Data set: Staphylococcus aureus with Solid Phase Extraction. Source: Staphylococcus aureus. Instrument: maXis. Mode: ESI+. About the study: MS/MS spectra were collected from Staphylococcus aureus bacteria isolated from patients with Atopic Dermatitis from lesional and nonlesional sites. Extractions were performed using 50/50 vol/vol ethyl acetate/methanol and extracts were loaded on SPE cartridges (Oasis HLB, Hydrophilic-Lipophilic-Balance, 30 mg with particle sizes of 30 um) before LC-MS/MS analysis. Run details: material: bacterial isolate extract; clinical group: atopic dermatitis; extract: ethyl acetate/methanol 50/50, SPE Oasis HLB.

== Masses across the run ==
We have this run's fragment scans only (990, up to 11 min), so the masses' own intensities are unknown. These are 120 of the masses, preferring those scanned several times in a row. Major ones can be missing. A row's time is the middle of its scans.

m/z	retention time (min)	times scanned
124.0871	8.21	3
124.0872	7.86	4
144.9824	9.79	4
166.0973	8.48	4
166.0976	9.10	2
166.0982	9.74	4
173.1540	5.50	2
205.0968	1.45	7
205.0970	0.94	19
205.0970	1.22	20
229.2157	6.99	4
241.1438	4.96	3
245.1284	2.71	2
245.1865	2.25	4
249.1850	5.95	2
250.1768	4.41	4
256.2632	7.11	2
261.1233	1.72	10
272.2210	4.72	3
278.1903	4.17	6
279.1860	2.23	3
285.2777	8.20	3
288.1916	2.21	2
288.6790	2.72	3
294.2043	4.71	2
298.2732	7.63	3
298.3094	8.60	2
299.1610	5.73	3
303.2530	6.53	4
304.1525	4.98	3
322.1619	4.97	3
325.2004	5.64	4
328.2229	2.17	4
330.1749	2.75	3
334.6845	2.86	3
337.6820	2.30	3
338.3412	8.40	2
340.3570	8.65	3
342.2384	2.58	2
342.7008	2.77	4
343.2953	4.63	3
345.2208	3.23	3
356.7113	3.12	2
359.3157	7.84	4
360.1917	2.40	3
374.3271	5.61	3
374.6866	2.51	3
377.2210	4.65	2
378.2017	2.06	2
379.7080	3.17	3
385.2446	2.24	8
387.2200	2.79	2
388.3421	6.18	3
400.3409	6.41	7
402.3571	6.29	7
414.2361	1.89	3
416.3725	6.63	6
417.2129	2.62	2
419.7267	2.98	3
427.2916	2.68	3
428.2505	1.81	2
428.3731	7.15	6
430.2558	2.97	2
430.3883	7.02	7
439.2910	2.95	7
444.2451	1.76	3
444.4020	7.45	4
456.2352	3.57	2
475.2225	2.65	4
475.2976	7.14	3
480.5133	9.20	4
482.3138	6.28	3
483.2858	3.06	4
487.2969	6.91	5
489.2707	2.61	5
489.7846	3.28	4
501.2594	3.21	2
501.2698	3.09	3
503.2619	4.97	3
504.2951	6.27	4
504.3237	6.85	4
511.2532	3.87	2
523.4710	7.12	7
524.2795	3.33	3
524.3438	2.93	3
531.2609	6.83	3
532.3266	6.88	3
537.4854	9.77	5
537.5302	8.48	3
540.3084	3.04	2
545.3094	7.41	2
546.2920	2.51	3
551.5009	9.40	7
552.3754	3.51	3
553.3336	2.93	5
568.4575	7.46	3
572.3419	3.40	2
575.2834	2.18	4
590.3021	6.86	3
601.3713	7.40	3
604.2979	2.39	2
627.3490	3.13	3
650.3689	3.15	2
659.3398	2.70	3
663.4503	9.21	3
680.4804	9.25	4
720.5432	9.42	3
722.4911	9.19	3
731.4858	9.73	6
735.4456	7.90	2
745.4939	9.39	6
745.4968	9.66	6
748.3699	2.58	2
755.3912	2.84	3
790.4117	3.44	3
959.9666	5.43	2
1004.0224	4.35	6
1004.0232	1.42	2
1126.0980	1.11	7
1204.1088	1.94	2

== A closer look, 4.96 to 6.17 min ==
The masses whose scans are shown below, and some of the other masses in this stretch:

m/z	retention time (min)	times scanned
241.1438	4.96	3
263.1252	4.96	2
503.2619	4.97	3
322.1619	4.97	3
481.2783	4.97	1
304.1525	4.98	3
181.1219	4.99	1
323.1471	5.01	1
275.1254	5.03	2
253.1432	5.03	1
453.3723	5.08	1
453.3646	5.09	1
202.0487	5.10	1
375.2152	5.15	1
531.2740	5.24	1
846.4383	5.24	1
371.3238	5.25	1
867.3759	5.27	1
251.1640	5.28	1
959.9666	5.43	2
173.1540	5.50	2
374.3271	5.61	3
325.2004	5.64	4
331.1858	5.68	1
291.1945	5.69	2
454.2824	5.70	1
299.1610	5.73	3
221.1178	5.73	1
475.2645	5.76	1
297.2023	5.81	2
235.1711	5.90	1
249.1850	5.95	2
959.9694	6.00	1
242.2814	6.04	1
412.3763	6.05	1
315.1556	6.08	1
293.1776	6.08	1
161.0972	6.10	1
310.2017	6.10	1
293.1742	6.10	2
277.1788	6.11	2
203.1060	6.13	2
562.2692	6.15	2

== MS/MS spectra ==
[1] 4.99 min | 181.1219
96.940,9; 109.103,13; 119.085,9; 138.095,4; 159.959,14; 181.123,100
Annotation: Ion formula probably C11H17O2+.

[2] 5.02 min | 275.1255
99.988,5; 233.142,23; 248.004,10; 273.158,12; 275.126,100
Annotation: Ion formula C14H20NaO4+; adduct and structure open. Another ion of the same compound would help confirm this.

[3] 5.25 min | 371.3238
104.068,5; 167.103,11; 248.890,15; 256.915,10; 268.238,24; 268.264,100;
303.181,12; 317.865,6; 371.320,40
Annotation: Ion formula probably C21H43N2O3+. This scan alone may not settle the call.
Annotated peaks: 268.264: C17H34NO+

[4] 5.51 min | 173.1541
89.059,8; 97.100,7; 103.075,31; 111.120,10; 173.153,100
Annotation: Ion C10H21O2+, likely [M+H]+ of C10H20O2; structure open.
Ranked candidates for C10H20O2 [M+H]+: 38% Methyl nonanoate, CCCCCCCCC(=O)OC | 14% Capric acid, CCCCCCCCCC(=O)O | 6% 2-Methylbutyl 2-methylbutanoate, CCC(C)COC(=O)C(C)CC | 4% Pentyl 3-methylbutanoate, CCCCCOC(=O)CC(C)C | 38% something else
Annotated peaks: 97.100: C7H13+ (loss of C3H8O2) | 103.075: C5H11O2+ (loss of C5H10) | 173.153: precursor

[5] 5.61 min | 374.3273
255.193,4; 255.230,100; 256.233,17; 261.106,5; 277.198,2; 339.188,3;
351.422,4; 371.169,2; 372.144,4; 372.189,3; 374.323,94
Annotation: Ion formula probably C21H44NO4+. This scan alone may not settle the call.
Annotated peaks: 255.230: C16H31O2+ | 374.323: precursor

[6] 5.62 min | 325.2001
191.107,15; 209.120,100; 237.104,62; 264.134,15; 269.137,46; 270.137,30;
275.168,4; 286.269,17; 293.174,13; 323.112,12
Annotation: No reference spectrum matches. Candidate ion formulas, none certain: C19H25N4O+ 0.23. Neutral losses: CH4O to 293.174, C4H8 to 269.137.

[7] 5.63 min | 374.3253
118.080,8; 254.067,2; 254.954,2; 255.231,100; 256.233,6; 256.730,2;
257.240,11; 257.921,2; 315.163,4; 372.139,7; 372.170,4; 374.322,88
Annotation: Ion formula probably C21H44NO4+. This scan alone may not settle the call.
Annotated peaks: 255.231: C16H31O2+ | 374.322: precursor

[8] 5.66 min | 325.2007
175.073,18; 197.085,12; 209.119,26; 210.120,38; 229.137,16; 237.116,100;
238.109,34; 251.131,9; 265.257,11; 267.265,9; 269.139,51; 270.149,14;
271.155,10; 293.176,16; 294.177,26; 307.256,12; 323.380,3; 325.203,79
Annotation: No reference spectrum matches. No confident formula. Neutral losses: CH4O to 293.176, C4H8 to 269.139.

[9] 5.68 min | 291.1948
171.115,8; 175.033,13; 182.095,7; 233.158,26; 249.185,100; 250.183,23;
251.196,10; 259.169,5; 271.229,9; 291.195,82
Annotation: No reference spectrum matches. Candidate ion formulas, none certain: C18H27O3+ 0.51. The first would be C18H26O3 as [M+H]+. Under C18H27O3+: assigned product ions: 259.169 C17H23O2+, 249.185 C16H25O2+, 171.115 C13H15+. Neutral losses: C2H2O to 249.185.

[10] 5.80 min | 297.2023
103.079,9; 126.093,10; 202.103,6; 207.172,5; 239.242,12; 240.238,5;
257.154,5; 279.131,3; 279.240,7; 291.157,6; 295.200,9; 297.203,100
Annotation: Ion formula probably C15H30NaO4+. Another ion of the same compound would help confirm this.

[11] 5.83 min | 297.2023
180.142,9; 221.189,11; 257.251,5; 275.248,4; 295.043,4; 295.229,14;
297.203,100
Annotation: Ion formula probably C15H30NaO4+. Another ion of the same compound would help confirm this.

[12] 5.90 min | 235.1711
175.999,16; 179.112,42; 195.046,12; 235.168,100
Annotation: Ion formula probably C15H23O2+. This scan alone may not settle the call.

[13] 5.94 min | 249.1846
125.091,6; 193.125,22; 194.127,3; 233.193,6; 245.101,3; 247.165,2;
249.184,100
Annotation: Ion formula probably C16H25O2+. This scan alone may not settle the call.

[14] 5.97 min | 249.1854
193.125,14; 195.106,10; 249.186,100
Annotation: Ion formula probably C16H25O2+. This scan alone may not settle the call.

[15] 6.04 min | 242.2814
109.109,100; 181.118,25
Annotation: Ion formula probably C16H36N+. This scan alone may not settle the call.

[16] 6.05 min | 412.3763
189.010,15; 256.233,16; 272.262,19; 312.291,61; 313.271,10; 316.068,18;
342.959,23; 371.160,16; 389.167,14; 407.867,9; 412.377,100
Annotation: Ion formula C25H50NO3+; adduct and structure open. This scan alone may not settle the call.

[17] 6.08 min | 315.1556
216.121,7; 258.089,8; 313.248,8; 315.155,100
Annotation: Ion formula probably C17H24NaO4+. Another ion of the same compound would help confirm this.

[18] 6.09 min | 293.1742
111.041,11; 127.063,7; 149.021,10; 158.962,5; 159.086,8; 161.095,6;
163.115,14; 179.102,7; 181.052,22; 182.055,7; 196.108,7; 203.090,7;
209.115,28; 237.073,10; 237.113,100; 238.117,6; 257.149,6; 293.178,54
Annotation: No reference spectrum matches. Candidate ion formulas, none certain: C17H25O4+ 0.42. Neutral losses: C4H8 to 237.113.

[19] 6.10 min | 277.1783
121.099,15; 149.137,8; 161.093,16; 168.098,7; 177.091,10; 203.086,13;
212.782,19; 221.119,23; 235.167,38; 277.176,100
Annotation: Ion formula probably C17H25O3+.
Ranked candidates for C17H24O3 [M+H]+: 11% COC(=O)C=C1C=C(C(C)(C)C)C(=O)C(C(C)(C)C)=C1 | 89% something else
Annotated peaks: 121.099: C9H13+ | 177.091: C11H13O2+ | 221.119: C13H17O3+ (loss of C4H8) | 235.167: C15H23O2+ (loss of C2H2O) | 277.176: precursor

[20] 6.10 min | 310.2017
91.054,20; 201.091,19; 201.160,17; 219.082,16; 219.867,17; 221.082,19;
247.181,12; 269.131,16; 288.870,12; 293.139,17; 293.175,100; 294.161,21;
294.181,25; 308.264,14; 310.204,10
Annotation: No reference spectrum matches. Candidate ion formulas, none certain: C17H28NO4+ 0.17. Neutral losses: NH3 to 293.175.

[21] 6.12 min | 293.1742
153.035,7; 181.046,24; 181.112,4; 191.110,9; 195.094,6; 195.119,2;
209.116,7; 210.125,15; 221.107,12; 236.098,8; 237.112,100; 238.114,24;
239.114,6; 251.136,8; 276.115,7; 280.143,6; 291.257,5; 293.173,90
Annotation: Ion formula probably C17H25O4+. This scan alone may not settle the call.
Annotated peaks: 209.116: C12H17O3+ (loss of C5H8O) | 237.112: C13H17O4+ (loss of C4H8) | 293.173: precursor

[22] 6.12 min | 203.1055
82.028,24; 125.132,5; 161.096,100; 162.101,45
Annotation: Ion formula probably C13H15O2+.
Ranked candidates for C13H14O2 [M+H]+: 37% CC(=O)c1ccc2c(c1)C=CC(C)(C)O2 | 5% octadecanoyl-[ACP], C=C(C)C1Cc2cc(C(C)=O)ccc2O1 | 4% CC(=O)OC=CC1C=CC2C=CC=CC21 | 54% something else
Annotated peaks: 161.096: C11H13O+ (loss of C2H2O)

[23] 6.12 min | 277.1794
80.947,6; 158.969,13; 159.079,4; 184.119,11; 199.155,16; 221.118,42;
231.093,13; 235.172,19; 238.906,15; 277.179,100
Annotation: Ion formula probably C17H25O3+. This scan alone may not settle the call.

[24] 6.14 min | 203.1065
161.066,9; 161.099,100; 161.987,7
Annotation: Ion formula probably C13H15O2+.

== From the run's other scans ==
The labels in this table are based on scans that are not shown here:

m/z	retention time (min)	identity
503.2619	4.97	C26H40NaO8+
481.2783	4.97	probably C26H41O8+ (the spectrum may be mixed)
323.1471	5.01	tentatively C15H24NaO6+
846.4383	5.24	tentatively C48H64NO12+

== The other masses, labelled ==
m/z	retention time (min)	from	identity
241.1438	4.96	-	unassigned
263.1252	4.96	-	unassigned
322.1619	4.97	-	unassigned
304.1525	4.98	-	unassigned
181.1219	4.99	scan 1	tentatively C11H17O2+
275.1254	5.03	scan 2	probably C14H20NaO4+
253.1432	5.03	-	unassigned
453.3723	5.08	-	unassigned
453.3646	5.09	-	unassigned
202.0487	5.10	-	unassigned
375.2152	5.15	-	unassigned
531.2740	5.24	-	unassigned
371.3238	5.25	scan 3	tentatively C21H43N2O3+
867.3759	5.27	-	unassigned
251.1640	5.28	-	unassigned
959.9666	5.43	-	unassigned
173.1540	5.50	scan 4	probably C10H20O2 [M+H]+
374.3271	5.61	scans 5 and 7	tentatively C21H44NO4+
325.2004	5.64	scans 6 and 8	unassigned
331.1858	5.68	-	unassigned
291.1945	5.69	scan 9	unassigned
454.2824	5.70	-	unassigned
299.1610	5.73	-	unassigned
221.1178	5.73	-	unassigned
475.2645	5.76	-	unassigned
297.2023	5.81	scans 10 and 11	tentatively C15H30NaO4+
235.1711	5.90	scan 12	tentatively C15H23O2+
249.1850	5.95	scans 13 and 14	tentatively C16H25O2+
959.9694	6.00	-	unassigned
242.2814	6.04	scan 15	tentatively C16H36N+
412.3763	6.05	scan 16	probably C25H50NO3+
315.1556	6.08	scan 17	tentatively C17H24NaO4+
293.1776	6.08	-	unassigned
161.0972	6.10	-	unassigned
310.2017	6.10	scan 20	unassigned
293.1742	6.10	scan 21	tentatively C17H25O4+
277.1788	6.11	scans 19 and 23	tentatively C17H25O3+
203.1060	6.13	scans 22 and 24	tentatively C13H15O2+
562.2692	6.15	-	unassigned